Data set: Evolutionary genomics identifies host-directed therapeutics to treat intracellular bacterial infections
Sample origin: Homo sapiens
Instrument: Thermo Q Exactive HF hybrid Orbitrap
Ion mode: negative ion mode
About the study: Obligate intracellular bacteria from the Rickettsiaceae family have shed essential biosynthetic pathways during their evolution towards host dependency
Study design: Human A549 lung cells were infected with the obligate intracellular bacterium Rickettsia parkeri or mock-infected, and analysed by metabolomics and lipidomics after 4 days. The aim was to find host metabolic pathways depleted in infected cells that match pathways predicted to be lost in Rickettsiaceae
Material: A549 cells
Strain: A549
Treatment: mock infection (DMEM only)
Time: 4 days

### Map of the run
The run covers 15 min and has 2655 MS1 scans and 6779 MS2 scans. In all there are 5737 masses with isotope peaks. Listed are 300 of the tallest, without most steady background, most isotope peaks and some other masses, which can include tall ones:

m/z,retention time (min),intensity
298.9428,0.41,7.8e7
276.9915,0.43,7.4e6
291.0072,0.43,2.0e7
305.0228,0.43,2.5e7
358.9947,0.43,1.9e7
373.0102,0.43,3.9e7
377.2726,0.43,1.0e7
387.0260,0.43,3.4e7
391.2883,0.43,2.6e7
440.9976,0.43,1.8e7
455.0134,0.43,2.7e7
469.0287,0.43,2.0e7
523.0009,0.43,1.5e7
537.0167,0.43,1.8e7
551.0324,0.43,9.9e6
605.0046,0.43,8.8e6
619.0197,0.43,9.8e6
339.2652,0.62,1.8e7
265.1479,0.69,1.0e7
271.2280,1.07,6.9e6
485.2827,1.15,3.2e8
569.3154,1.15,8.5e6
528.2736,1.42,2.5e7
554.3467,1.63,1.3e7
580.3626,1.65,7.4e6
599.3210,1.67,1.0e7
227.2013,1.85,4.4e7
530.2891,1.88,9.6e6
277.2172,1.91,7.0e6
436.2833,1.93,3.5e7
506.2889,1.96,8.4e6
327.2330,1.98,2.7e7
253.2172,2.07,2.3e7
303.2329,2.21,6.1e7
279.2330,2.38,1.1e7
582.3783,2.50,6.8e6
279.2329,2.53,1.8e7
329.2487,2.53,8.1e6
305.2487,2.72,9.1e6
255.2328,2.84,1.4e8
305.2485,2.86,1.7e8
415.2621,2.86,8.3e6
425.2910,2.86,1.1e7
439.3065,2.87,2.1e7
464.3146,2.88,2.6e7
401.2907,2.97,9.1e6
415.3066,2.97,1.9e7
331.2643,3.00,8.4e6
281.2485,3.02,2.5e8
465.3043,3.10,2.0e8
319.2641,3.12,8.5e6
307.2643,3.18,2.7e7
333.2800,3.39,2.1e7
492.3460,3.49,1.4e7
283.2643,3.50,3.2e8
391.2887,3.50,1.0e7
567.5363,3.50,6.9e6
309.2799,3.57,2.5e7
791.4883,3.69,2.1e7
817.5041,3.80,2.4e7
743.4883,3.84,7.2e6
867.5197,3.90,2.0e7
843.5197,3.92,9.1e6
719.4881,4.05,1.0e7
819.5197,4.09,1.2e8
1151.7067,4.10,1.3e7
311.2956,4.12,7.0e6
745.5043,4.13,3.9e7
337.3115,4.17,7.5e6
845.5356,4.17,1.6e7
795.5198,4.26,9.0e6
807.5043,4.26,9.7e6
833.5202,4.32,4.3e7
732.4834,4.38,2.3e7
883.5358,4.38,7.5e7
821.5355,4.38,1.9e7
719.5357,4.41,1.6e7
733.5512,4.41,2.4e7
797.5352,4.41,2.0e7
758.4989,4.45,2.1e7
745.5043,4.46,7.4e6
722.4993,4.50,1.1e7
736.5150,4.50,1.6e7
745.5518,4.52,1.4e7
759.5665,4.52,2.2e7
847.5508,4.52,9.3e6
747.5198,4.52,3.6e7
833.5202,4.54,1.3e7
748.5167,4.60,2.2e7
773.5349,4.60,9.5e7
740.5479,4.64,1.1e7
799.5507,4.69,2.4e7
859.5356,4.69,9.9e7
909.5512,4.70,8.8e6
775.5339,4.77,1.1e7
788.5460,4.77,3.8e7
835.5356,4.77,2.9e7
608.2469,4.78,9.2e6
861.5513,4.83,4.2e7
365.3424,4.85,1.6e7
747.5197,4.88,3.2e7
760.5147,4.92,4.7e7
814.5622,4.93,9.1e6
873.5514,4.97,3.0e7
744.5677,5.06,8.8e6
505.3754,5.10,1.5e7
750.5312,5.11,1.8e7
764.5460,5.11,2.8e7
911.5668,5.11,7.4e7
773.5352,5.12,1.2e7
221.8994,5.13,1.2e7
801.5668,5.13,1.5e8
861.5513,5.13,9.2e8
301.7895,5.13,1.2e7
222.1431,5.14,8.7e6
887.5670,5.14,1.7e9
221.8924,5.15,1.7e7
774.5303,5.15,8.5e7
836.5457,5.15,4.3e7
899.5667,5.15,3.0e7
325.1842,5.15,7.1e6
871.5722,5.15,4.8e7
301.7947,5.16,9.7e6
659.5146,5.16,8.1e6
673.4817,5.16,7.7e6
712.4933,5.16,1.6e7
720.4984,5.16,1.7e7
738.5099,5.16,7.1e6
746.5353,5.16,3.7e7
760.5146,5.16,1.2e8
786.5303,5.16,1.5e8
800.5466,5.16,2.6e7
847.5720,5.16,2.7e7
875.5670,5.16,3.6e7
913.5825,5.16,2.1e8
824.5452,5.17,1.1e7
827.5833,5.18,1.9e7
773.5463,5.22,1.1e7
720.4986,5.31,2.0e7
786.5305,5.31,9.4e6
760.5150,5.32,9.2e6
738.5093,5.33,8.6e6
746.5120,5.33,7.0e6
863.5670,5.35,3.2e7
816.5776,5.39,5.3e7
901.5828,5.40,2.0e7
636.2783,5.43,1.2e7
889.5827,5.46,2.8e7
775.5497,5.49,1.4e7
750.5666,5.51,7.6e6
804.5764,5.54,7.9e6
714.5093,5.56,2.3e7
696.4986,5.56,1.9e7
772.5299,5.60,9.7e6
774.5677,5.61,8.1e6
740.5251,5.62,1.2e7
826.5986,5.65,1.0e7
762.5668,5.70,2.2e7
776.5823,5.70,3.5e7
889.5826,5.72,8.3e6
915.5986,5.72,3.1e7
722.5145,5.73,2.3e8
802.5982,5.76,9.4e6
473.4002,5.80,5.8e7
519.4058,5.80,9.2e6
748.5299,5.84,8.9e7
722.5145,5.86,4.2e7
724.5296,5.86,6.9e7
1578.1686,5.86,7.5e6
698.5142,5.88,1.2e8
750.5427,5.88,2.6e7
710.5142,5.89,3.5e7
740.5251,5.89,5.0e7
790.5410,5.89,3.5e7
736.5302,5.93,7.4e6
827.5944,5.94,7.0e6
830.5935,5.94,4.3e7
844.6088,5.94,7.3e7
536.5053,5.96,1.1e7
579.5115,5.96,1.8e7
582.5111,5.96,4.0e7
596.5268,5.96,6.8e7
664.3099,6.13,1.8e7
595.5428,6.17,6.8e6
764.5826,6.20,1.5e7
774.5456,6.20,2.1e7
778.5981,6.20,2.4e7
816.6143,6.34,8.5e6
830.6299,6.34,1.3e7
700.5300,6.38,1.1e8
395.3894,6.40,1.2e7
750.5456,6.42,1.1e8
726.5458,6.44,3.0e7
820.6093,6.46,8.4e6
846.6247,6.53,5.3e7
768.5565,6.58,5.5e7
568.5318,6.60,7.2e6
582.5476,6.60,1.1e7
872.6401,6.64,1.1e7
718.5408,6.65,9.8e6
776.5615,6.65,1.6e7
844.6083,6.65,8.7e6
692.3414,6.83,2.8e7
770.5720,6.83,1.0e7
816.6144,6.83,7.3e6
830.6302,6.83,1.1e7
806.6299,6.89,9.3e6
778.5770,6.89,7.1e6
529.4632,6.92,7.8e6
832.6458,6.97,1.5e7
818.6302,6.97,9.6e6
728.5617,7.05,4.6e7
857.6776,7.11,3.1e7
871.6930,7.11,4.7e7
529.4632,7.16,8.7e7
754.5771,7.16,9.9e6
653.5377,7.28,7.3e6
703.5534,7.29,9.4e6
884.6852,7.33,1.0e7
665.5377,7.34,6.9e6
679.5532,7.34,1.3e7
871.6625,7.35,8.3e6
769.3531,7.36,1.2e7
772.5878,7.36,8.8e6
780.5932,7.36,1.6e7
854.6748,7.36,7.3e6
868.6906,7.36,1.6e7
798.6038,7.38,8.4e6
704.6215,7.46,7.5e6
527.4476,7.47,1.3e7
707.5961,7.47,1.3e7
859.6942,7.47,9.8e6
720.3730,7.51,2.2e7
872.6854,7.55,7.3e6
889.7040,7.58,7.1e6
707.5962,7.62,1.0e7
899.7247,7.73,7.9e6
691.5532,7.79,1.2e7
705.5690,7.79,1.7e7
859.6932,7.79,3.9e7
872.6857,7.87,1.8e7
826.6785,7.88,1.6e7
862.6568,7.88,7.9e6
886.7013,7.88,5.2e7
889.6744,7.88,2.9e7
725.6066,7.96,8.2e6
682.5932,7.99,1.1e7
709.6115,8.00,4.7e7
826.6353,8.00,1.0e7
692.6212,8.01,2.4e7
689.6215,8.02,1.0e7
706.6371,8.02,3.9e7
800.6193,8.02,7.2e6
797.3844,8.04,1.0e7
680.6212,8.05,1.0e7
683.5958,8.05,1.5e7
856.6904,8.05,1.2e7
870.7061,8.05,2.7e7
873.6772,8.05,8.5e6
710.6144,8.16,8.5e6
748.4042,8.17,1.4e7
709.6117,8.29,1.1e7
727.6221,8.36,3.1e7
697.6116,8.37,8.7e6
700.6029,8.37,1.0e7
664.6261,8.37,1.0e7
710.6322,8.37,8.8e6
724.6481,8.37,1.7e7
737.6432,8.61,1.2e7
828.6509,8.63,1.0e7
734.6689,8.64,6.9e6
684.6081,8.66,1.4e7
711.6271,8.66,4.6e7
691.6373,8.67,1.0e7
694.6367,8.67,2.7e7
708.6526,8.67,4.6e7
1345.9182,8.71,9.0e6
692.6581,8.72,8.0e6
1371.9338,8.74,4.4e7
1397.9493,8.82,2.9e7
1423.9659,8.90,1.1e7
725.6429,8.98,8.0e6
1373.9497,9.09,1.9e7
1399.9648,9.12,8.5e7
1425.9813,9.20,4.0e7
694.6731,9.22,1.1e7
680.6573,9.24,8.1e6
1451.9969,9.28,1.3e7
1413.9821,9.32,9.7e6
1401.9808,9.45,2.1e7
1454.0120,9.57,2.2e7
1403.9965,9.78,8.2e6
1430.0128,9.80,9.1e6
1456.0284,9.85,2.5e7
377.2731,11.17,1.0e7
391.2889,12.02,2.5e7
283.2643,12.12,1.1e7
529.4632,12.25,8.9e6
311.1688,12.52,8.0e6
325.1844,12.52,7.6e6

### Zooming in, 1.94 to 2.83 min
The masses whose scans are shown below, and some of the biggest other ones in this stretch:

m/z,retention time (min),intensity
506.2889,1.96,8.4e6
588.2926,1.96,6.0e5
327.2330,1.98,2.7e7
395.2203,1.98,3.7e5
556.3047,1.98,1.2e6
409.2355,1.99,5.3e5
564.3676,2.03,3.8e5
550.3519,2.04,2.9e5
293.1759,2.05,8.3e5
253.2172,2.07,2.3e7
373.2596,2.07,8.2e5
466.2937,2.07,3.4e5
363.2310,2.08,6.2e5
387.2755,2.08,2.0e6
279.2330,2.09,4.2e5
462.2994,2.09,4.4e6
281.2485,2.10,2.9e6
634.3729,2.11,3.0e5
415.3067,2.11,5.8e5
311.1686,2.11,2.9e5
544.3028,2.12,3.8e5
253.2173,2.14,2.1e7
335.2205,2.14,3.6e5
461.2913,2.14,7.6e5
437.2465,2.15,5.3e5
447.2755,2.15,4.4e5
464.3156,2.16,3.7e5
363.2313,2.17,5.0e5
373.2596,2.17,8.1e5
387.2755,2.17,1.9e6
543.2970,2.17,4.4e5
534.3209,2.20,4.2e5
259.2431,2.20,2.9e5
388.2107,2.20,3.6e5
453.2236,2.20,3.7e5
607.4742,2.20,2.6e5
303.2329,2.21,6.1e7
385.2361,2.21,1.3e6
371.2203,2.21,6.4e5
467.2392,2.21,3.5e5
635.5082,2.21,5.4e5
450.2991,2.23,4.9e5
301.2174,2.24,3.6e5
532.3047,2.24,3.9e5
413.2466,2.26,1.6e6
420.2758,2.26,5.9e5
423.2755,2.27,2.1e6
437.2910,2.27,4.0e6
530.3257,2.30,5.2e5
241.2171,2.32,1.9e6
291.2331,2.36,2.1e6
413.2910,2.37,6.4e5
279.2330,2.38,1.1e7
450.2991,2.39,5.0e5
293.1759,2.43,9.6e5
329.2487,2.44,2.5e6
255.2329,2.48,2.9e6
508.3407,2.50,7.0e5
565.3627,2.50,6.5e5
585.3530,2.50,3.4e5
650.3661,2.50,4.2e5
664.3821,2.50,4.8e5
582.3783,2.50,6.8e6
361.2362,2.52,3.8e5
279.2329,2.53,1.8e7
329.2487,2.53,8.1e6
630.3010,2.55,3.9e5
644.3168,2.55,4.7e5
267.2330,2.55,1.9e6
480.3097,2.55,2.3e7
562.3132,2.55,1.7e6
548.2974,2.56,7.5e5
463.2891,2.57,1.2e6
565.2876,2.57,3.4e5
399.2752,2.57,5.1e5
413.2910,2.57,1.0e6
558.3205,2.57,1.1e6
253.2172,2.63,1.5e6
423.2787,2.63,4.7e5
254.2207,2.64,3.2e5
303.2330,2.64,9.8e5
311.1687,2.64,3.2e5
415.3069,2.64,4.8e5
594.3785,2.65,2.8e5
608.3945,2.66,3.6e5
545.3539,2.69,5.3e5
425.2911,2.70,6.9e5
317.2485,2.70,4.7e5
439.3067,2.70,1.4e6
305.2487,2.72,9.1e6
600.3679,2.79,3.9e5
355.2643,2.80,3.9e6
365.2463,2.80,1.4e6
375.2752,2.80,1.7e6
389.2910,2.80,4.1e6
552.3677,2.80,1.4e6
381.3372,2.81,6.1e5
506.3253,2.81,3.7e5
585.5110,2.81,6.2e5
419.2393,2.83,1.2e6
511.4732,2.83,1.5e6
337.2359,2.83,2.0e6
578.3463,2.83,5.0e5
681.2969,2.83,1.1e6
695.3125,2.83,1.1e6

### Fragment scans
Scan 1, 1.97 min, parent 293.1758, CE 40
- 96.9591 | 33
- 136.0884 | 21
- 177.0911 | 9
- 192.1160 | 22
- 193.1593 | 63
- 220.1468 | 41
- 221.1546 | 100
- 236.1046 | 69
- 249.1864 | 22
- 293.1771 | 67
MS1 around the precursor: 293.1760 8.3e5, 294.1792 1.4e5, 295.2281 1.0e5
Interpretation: Level 4: C17H25O4-.
Fragment ions: 136.0884: C9H12O-• | 177.0911: C11H13O2- | 192.1160: C12H16O2-• | 193.1593: C13H21O- | 220.1468: C14H20O2-• | 221.1546: C14H21O2- loss of C3H4O2 | 236.1046: C13H16O4-• | 249.1864: C16H25O2- loss of CO2 | 293.1771: C17H25O4- (precursor)

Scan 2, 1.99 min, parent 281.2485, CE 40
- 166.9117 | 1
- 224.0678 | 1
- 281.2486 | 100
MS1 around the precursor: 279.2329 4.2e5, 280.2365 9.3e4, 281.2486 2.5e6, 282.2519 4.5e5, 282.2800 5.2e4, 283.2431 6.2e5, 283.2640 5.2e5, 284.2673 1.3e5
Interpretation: Best ion formula, uncertain: C18H33O2-. A better scan would help confirm this.

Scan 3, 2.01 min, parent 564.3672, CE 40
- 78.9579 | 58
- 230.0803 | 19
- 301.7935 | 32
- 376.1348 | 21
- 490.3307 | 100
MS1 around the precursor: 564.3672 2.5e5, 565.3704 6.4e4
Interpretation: Tentatively the lipid LPC O-18:2 (C26H52NO6P, [M+CH3COO]-). Confidence 0.60.
Fragment ions: 230.0803: C6H17NO6P- | 490.3307: C25H49NO6P- loss of C3H6O2

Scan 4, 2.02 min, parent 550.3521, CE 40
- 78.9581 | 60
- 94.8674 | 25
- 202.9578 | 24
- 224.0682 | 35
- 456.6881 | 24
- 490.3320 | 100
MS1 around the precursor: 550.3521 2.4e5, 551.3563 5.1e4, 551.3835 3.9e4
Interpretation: Comes out with scan 3, and the two masses fit one molecule, C26H52NO6P, as [M+CH3COO]- there and [M+HCOO]- here. So this ion is probably C27H53NO8P-.

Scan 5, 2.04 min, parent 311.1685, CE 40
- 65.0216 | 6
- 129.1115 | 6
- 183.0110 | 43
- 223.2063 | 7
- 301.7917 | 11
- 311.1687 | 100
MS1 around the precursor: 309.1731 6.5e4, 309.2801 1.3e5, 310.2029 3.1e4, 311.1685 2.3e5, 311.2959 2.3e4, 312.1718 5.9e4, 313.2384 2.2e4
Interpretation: Likely formula C17H28O3S ([M-H]-, ion C17H27O3S-). Confidence 0.92. Class: Benzene and substituted derivatives. A better scan would help confirm this.
Structure candidates for C17H28O3S [M-H]-, most likely first: 12% 4-undecan-3-ylbenzenesulfonic acid, CCCCCCCCC(CC)c1ccc(S(=O)(=O)O)cc1 | 10% 4-undecan-6-ylbenzenesulfonic acid, CCCCCC(CCCCC)c1ccc(S(=O)(=O)O)cc1 | 6% C11-LAS, CCCCCCC(CCCC)c1ccc(S(=O)(=O)O)cc1 | 6% 4-undecan-2-ylbenzenesulfonic acid, CCCCCCCCCC(C)c1ccc(S(=O)(=O)O)cc1 | 66% not listed
Fragment ions: 183.0110: C8H7O3S- | 223.2063: C15H27O- loss of C2O2S | 311.1687: C17H27O3S- (precursor)

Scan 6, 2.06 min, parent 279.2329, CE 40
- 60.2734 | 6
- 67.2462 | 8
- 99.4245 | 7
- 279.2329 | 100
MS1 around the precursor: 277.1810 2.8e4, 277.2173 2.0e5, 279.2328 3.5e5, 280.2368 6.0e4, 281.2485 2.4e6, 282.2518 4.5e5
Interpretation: Best ion formula, uncertain: C18H31O2-. A better scan would help confirm this.

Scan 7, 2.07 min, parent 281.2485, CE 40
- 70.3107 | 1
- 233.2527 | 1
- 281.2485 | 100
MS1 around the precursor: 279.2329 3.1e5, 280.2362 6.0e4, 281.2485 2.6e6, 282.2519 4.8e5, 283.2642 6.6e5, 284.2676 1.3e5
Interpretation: Best ion formula, uncertain: C18H33O2-. A better scan would help confirm this.

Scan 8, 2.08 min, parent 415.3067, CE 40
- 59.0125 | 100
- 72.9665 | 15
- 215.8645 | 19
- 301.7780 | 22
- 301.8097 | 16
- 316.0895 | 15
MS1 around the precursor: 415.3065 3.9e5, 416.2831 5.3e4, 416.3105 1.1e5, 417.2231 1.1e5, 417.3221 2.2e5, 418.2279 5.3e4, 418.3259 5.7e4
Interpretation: Best ion formula, uncertain: C23H43O6-. A better scan would help confirm this.

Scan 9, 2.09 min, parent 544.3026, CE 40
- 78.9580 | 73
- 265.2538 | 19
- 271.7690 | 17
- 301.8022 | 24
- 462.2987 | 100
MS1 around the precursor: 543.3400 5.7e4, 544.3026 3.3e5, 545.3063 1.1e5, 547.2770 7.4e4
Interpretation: Best ion formula, uncertain: C31H43O8-. What was isolated is the M+1 isotope of that ion.

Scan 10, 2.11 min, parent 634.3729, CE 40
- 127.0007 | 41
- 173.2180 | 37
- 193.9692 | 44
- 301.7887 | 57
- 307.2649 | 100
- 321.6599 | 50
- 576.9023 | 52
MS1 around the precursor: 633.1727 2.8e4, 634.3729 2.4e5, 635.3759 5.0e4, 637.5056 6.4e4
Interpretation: Tentatively the lipid PC 22:2 (C30H56NO8P, [M+HCOO]-). Some main peaks are unassigned, so the spectrum may be mixed.

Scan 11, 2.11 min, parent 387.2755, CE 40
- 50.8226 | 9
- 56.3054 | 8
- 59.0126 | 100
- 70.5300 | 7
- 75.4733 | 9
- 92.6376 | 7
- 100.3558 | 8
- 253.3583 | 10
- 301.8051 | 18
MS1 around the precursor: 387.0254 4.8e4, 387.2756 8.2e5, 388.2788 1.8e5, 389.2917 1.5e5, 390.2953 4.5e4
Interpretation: Best ion formula, uncertain: C21H39O6-. A better scan would help confirm this.

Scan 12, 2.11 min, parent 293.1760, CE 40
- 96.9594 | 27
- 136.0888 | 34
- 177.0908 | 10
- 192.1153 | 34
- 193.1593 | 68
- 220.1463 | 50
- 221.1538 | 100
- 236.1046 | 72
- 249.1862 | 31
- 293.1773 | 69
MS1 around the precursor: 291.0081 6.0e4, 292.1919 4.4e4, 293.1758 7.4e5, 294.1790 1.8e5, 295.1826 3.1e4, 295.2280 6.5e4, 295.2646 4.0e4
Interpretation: Formula C15H22O2 ([M+CH3COO]-), rings plus double bonds: 5. No structure assigned.
Fragment ions: 136.0888: C9H12O-• | 192.1153: C12H16O2-• | 193.1593: C13H21O- | 220.1463: C14H20O2-• | 221.1538: C14H21O2- loss of C3H4O2 | 236.1046: C13H16O4-• | 249.1862: C16H25O2- loss of CO2 | 293.1773: C17H25O4- (precursor)

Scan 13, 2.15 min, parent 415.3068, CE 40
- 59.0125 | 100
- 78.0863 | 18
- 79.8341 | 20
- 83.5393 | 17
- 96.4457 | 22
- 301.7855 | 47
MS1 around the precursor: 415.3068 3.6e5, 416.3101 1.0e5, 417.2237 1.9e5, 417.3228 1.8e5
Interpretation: Best ion formula, uncertain: C23H43O6-. A better scan would help confirm this. Some main peaks are unassigned, so the spectrum may be mixed.

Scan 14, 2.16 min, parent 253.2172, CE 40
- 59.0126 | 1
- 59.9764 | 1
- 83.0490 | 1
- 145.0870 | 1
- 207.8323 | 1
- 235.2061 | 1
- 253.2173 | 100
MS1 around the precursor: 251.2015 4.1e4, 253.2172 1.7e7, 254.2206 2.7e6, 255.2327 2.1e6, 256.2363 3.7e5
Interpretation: Best ion formula, uncertain: C16H29O2-. A better scan would help confirm this.

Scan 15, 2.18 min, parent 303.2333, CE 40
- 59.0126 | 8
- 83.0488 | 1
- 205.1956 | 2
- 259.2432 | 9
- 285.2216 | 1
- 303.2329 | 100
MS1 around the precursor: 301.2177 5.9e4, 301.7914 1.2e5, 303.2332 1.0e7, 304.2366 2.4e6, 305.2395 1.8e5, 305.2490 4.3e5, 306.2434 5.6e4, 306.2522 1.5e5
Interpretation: Likely formula C20H32O2 ([M-H]-, ion C20H31O2-). Confidence 0.97.
Fragment ions: 205.1956: C15H25- loss of C5H6O2 | 259.2432: C19H31- loss of CO2 | 285.2216: C20H29O- loss of H2O | 303.2329: C20H31O2- (precursor)

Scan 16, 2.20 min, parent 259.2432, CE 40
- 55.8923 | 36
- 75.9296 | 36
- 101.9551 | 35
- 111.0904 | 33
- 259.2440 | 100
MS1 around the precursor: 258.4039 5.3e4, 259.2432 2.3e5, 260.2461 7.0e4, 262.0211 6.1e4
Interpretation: Elutes with scan 15, whose fragments include this mass, so it may be a piece broken off in the ion source. From this scan alone: Composition C19H31-; not identified further. Possibly formed in the source. Some main peaks are unassigned, so the spectrum may be mixed.

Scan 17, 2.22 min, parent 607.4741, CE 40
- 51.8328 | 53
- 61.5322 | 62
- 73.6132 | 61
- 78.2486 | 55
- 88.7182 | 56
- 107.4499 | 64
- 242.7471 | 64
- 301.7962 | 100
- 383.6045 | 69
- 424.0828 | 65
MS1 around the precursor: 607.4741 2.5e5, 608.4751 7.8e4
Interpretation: Composition C40H63O4-; not identified further. This ion alone may not settle the call. Some main peaks are unassigned, so the spectrum may be mixed.

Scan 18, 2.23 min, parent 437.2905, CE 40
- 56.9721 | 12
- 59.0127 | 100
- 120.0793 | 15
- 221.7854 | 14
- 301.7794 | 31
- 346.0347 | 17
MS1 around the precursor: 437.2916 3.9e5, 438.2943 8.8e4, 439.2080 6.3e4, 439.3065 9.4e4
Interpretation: Best ion formula, uncertain: C23H42NaO6-. This ion alone may not settle the call.

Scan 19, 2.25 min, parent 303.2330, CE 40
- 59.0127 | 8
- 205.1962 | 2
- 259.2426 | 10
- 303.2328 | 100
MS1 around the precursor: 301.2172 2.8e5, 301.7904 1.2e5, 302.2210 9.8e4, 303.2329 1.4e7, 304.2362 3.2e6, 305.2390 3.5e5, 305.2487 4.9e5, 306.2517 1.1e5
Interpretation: Likely formula C20H32O2 ([M-H]-, ion C20H31O2-). Confidence 0.97. Class: Fatty Acyls.
Fragment ions: 205.1962: C15H25- loss of C5H6O2 | 259.2426: C19H31- loss of CO2 | 303.2328: C20H31O2- (precursor)

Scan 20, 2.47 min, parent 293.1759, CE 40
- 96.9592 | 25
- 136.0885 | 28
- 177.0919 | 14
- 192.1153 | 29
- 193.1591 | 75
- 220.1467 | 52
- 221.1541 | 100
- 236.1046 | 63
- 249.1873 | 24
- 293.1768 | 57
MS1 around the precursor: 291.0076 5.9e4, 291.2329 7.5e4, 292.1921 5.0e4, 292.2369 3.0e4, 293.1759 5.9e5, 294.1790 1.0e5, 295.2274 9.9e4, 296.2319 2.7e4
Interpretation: Level 4: C17H25O4-.
Fragment ions: 136.0885: C9H12O-• | 177.0919: C11H13O2- | 192.1153: C12H16O2-• | 193.1591: C13H21O- | 220.1467: C14H20O2-• | 221.1541: C14H21O2- loss of C3H4O2 | 236.1046: C13H16O4-• | 293.1768: C17H25O4- (precursor)

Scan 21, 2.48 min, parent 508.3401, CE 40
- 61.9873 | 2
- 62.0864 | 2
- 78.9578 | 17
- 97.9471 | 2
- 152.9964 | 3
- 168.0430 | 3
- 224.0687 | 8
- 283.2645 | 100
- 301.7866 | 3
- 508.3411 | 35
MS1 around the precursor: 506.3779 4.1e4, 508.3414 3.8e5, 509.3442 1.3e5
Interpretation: Likely formula C25H52NO7P ([M-H]-, ion C25H51NO7P-). Confidence 0.99.
Structure candidates for C25H52NO7P [M-H]-, most likely first: 47% CCCCCCCCCCCCCCCCCC(=O)OCC(O)COP(=O)(O)OCCN(C)C | 53% not listed
Fragment ions: 224.0687: C7H15NO5P- | 283.2645: C18H35O2- | 508.3411: C25H51NO7P- (precursor)

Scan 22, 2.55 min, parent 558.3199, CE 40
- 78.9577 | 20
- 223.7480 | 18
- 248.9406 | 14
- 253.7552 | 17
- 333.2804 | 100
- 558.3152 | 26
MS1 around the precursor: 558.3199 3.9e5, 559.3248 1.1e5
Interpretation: Formula candidates: C28H49NO8P- 0.13.

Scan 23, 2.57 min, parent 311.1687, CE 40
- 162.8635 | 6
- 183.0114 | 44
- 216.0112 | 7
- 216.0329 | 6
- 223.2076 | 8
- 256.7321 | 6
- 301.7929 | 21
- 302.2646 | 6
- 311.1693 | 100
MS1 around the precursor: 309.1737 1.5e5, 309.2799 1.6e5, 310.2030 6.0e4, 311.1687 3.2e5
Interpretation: Composition C17H27O3S-; not identified further. A better scan would help confirm this.

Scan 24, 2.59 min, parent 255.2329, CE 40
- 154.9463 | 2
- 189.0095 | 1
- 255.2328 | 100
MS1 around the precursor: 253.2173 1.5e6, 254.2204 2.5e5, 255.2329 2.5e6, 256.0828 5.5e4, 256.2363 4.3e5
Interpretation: Best ion formula, uncertain: C16H31O2-. A better scan would help confirm this.

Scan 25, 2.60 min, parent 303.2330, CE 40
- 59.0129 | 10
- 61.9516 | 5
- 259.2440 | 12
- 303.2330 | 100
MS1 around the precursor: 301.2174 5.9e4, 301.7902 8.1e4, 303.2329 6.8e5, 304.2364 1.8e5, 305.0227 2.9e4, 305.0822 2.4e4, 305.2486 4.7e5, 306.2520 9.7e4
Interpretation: Likely formula C20H32O2 ([M-H]-, ion C20H31O2-).

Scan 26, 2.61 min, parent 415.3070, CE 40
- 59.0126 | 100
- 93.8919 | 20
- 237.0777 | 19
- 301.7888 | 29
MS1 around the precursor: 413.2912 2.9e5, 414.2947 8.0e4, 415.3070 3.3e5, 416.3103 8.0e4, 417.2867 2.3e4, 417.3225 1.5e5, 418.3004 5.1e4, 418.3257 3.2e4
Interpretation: Best ion formula, uncertain: C23H43O6-.

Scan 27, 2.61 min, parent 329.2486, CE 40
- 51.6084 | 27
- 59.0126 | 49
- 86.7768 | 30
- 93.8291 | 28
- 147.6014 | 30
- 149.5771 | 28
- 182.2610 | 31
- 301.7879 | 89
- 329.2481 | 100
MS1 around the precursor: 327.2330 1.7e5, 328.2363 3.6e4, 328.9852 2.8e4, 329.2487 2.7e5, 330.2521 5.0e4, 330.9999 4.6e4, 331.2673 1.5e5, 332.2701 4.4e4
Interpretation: Composition C22H33O2-; not identified further. A better scan would help confirm this. Some main peaks are unassigned, so the spectrum may be mixed.

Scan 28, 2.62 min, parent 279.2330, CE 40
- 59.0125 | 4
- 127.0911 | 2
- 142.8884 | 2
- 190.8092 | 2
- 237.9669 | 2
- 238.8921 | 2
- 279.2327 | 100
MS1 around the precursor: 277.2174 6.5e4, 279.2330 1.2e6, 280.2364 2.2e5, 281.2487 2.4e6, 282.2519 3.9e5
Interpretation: Best ion formula, uncertain: C18H31O2-. A better scan would help confirm this.

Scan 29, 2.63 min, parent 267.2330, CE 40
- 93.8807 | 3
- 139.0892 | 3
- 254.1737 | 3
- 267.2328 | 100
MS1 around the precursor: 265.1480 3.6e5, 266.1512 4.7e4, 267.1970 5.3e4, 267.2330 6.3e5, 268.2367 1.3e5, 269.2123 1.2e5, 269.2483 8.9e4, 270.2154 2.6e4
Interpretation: Best ion formula, uncertain: C17H31O2-.

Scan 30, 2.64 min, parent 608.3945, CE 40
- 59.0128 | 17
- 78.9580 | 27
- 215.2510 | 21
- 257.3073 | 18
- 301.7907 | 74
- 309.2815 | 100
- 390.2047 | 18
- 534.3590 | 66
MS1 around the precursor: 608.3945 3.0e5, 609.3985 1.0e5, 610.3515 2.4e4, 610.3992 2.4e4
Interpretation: Composition C30H59NO9P-; not identified further. A better scan would help confirm this.

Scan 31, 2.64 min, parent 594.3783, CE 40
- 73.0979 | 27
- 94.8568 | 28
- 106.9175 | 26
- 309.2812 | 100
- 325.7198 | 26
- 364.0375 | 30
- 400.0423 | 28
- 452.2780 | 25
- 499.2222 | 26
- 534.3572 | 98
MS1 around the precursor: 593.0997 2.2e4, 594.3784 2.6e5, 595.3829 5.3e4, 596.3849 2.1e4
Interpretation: lysophosphatidylcholine; LPC 20:1; C28H56NO7P; [M+HCOO]-. The chain is known only by its carbons and double bonds.
Fragment ions: 452.2780: C21H43NO7P- | 534.3572: C27H53NO7P- loss of C2H4O2

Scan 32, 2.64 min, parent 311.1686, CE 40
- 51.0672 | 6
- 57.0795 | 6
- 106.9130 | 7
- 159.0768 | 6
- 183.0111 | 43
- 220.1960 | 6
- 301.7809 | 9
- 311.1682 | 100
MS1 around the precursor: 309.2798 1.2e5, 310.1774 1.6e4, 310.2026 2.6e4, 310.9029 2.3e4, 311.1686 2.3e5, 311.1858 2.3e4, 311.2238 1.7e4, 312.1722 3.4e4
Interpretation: Likely formula C17H28O3S ([M-H]-, ion C17H27O3S-). Confidence 0.93. Class: Benzene and substituted derivatives. A better scan would help confirm this.
Structure candidates for C17H28O3S [M-H]-, most likely first: 12% 4-undecan-3-ylbenzenesulfonic acid, CCCCCCCCC(CC)c1ccc(S(=O)(=O)O)cc1 | 10% 4-undecan-6-ylbenzenesulfonic acid, CCCCCC(CCCCC)c1ccc(S(=O)(=O)O)cc1 | 6% C11-LAS, CCCCCCC(CCCC)c1ccc(S(=O)(=O)O)cc1 | 6% 4-undecan-2-ylbenzenesulfonic acid, CCCCCCCCCC(C)c1ccc(S(=O)(=O)O)cc1 | 66% not listed
Fragment ions: 183.0111: C8H7O3S- | 311.1682: C17H27O3S- (precursor)

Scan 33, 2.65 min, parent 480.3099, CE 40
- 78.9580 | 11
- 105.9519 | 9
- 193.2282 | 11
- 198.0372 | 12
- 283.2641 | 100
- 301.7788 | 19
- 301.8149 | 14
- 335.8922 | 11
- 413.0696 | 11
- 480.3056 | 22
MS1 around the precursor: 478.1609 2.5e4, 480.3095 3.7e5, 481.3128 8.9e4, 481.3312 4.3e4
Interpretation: Tentatively the lipid LPE 18:0 (C23H48NO7P, [M-H]-). Confidence 0.51.
Fragment ions: 283.2641: C18H35O2- | 480.3056: C23H47NO7P- (precursor)

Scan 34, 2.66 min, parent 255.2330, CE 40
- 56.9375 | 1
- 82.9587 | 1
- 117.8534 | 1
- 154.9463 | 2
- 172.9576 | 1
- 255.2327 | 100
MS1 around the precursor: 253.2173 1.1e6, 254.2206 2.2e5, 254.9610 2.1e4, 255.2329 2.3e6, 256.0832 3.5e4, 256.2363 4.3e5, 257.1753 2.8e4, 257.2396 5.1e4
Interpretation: Best ion formula, uncertain: C16H31O2-. Possibly formed in the source.

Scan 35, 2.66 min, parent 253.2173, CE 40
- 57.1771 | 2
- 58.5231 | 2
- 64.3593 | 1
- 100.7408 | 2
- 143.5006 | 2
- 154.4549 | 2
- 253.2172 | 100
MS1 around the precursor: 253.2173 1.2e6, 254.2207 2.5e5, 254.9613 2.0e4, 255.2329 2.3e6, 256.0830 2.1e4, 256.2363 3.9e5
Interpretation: Best ion formula, uncertain: C16H29O2-. A better scan would help confirm this.

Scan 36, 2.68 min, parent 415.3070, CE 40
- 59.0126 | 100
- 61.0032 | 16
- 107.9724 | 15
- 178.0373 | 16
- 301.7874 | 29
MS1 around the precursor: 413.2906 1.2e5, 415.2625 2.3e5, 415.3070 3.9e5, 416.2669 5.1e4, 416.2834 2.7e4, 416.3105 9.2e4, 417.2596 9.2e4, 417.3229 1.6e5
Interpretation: Best ion formula, uncertain: C23H43O6-.

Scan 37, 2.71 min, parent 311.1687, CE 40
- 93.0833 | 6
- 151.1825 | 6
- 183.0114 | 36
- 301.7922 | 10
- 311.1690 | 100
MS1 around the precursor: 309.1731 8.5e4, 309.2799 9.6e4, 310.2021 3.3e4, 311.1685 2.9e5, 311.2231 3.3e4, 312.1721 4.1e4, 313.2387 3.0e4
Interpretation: Best ion formula, uncertain: C17H27O3S-. Confidence 0.53.
Structure candidates for C17H28O3S [M-H]-, most likely first: 25% C11-LAS, CCCCCCC(CCCC)c1ccc(S(=O)(=O)O)cc1 | 3% 4-undecan-3-ylbenzenesulfonic acid, CCCCCCCCC(CC)c1ccc(S(=O)(=O)O)cc1 | 72% not listed
Fragment ions: 183.0114: C8H7O3S- | 311.1690: C17H27O3S- (precursor)

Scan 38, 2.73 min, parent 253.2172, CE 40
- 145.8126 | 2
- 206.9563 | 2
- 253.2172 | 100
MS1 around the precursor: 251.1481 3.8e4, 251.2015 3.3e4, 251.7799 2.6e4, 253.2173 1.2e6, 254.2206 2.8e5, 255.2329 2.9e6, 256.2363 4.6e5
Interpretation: Best ion formula, uncertain: C16H29O2-. A better scan would help confirm this.

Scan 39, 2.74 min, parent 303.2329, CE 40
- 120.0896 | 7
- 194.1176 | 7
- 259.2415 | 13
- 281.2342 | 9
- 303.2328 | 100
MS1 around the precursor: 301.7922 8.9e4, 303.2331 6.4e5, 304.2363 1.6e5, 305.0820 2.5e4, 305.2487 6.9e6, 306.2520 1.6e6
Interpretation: Best ion formula, uncertain: C20H31O2-. A better scan would help confirm this.

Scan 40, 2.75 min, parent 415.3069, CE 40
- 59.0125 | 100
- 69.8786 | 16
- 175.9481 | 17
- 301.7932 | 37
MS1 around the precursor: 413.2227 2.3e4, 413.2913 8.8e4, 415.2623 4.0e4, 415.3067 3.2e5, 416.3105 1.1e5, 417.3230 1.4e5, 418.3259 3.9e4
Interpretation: Best ion formula, uncertain: C23H43O6-.

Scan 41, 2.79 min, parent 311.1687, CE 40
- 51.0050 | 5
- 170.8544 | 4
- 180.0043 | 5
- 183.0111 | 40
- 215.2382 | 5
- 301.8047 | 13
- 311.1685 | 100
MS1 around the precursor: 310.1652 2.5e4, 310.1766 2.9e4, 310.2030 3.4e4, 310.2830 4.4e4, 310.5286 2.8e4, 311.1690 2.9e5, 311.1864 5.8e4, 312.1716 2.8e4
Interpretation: Likely formula C17H28O3S ([M-H]-, ion C17H27O3S-). A better scan would help confirm this. Confidence 0.93.
Structure candidates for C17H28O3S [M-H]-, most likely first: 12% 4-undecan-3-ylbenzenesulfonic acid, CCCCCCCCC(CC)c1ccc(S(=O)(=O)O)cc1 | 10% 4-undecan-6-ylbenzenesulfonic acid, CCCCCC(CCCCC)c1ccc(S(=O)(=O)O)cc1 | 6% C11-LAS, CCCCCCC(CCCC)c1ccc(S(=O)(=O)O)cc1 | 6% 4-undecan-2-ylbenzenesulfonic acid, CCCCCCCCCC(C)c1ccc(S(=O)(=O)O)cc1 | 66% not listed
Fragment ions: 183.0111: C8H7O3S- | 311.1685: C17H27O3S- (precursor)

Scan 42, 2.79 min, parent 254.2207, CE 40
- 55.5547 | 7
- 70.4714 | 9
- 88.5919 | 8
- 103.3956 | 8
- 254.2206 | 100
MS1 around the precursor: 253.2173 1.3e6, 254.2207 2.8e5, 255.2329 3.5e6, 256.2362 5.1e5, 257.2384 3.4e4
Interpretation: Best ion formula, uncertain: C16H29O2-. What was isolated is the M+1 isotope of that ion.

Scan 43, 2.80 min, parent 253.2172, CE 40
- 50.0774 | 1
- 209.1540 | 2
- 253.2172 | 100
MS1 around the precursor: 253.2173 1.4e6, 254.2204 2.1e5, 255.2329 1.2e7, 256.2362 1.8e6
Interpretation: Composition C16H29O2-; not identified further. Confidence 1.00.
Fragment ions: 209.1540: C13H21O2- loss of C3H8 | 253.2172: C16H29O2- (precursor)

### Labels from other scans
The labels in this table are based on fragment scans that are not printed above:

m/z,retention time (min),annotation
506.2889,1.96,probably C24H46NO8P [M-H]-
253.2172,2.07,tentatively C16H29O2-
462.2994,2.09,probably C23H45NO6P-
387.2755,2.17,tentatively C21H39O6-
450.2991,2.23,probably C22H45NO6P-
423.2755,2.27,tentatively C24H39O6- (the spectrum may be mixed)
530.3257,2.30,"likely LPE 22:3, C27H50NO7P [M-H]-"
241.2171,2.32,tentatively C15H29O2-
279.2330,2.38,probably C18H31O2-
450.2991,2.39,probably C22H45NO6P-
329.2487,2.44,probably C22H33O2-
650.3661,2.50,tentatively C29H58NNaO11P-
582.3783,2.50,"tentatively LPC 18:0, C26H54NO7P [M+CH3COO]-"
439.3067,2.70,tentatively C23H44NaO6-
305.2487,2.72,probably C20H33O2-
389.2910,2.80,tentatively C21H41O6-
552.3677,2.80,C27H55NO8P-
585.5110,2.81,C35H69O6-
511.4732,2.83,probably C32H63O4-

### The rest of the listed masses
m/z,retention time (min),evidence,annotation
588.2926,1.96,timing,probably [M-H+CH3COONa]- of the molecule that gives 506.2889 (C24H46NO8P)
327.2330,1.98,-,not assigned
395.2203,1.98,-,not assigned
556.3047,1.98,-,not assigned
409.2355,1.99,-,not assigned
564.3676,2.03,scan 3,"tentatively LPC O-18:2, C26H52NO6P [M+CH3COO]-"
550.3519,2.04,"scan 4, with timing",probably [M+HCOO]- of the molecule that gives 564.3676 (tentatively LPC O-18:2)
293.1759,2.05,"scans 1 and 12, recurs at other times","probably C15H22O2 [M+CH3COO]- (perhaps background, or a peak's tail)"
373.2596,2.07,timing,probably [M+HCOO]- of the molecule that gives 387.2755 (tentatively C19H36O4)
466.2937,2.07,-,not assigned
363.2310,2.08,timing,probably [M+Cl]- of the molecule that gives 387.2755 (tentatively C19H36O4)
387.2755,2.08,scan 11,"tentatively C21H39O6-, which with 373.2596 and 363.2310 fits [M+CH3COO]- of C19H36O4"
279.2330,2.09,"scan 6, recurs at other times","tentatively C18H31O2- (perhaps background, or a peak's tail)"
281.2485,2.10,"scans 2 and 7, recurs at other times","tentatively C18H33O2- (perhaps background, or a peak's tail)"
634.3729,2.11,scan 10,"tentatively PC 22:2, C30H56NO8P [M+HCOO]- (the spectrum may be mixed)"
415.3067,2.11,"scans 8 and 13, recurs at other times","tentatively C23H43O6- (perhaps background, or a peak's tail)"
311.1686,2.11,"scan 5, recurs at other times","probably C17H28O3S [M-H]- (perhaps background, or a peak's tail)"
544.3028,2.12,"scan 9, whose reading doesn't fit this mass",not assigned
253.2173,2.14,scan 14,tentatively C16H29O2-
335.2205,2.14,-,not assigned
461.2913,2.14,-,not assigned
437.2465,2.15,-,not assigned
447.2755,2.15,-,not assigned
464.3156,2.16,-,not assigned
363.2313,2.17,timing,probably [M+Cl]- of the molecule that gives 387.2755 (tentatively C19H36O4)
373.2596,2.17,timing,probably [M+HCOO]- of the molecule that gives 387.2755 (tentatively C19H36O4)
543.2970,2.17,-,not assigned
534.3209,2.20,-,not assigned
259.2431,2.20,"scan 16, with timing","C19H31-, probably an in-source fragment of the molecule that gives 303.2329 (C20H32O2)"
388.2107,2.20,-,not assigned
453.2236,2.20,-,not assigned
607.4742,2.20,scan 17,probably C40H63O4- (the spectrum may be mixed)
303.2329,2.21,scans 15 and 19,probably C20H32O2 [M-H]-
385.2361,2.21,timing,probably [M-H+CH3COONa]- of the molecule that gives 303.2329 (C20H32O2)
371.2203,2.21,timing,probably [M-H+HCOONa]- of the molecule that gives 303.2329 (C20H32O2)
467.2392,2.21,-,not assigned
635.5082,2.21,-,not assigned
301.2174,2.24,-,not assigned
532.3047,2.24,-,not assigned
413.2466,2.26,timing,probably [M+Cl]- of the molecule that gives 423.2755 (tentatively C23H38O4)
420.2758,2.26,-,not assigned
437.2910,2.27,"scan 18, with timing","tentatively C23H42NaO6-, though it may just be [M+CH3COO]- of the molecule that gives 423.2755 (tentatively C23H38O4)"
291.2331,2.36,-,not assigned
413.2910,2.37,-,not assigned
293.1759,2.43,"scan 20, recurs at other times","C17H25O4- (perhaps background, or a peak's tail)"
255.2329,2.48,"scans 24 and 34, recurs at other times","tentatively C16H31O2- (perhaps background, or a peak's tail)"
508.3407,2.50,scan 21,probably C25H52NO7P [M-H]-
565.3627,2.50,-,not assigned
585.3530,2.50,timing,probably [M+NO3]- of the molecule that gives 582.3783 (tentatively LPC 18:0)
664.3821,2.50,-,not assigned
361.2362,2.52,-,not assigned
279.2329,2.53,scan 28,tentatively C18H31O2-
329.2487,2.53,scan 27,probably C22H33O2- (the spectrum may be mixed)
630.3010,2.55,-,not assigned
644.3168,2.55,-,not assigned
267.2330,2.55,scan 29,tentatively C17H31O2-
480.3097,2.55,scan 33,"tentatively LPE 18:0, C23H48NO7P [M-H]-"
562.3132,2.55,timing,probably [M-H+CH3COONa]- of the molecule that gives 480.3097 (tentatively LPE 18:0)
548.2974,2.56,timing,probably [M-H+HCOONa]- of the molecule that gives 480.3097 (tentatively LPE 18:0)
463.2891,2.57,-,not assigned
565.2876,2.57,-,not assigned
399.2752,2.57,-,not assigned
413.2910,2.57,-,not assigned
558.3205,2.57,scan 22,not assigned
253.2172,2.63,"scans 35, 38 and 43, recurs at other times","tentatively C16H29O2- (perhaps background, or a peak's tail)"
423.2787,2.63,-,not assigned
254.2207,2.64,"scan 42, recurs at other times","perhaps an isotope peak of C16H29O2- (perhaps background, or a peak's tail)"
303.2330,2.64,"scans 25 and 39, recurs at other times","probably C20H32O2 [M-H]- (perhaps background, or a peak's tail)"
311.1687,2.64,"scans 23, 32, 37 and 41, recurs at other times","probably C17H28O3S [M-H]- (perhaps background, or a peak's tail)"
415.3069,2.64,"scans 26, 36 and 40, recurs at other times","tentatively C23H43O6- (perhaps background, or a peak's tail)"
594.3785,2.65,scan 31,"LPC 20:1, C28H56NO7P [M+HCOO]-"
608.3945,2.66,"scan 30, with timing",probably [M+CH3COO]- of the molecule that gives 594.3785 (LPC 20:1)
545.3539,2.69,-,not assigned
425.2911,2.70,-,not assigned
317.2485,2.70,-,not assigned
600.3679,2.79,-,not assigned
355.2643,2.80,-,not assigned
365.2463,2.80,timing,probably [M+Cl]- of the molecule that gives 389.2910 (tentatively C19H38O4)
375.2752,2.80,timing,probably [M+HCOO]- of the molecule that gives 389.2910 (tentatively C19H38O4)
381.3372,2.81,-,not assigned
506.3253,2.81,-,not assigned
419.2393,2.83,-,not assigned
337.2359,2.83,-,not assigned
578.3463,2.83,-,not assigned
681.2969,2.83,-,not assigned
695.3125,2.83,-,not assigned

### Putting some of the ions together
- At 1.96 min, 2 masses probably come from one molecule, C24H46NO8P: 506.2889 [M-H]- and 588.2926 [M-H+CH3COONa]-.
- At 2.03 min, 2 masses probably come from one molecule, tentatively LPC O-18:2 (C26H52NO6P): 564.3676 [M+CH3COO]- and 550.3519 [M+HCOO]-.
- At 2.08 min, 3 masses probably come from one molecule, C19H36O4: 387.2755 [M+CH3COO]-, 373.2596 [M+HCOO]- and 363.2310 [M+Cl]-.
- At 2.17 min, 3 masses probably come from one molecule, C19H36O4: 387.2755 [M+CH3COO]-, 373.2596 [M+HCOO]- and 363.2313 [M+Cl]-.
- At 2.21 min, 4 masses probably come from one molecule, C20H32O2: 303.2329 [M-H]-, 371.2203 [M-H+HCOONa]-, 385.2361 [M-H+CH3COONa]- and 259.2431 fragment.
- At 2.27 min, 2 masses probably come from one molecule, C23H38O4: 423.2755 [M+HCOO]- and 413.2466 [M+Cl]-.
- At 2.50 min, 2 masses probably come from one molecule, tentatively LPC 18:0 (C26H54NO7P): 582.3783 [M+CH3COO]- and 585.3530 [M+NO3]-.
- At 2.55 min, 3 masses probably come from one molecule, tentatively LPE 18:0 (C23H48NO7P): 480.3097 [M-H]-, 548.2974 [M-H+HCOONa]- and 562.3132 [M-H+CH3COONa]-.
- At 2.65 min, 2 masses probably come from one molecule, LPC 20:1 (C28H56NO7P): 594.3785 [M+HCOO]- and 608.3945 [M+CH3COO]-.
- At 2.80 min, 3 masses probably come from one molecule, C19H38O4: 389.2910 [M+CH3COO]-, 375.2752 [M+HCOO]- and 365.2463 [M+Cl]-.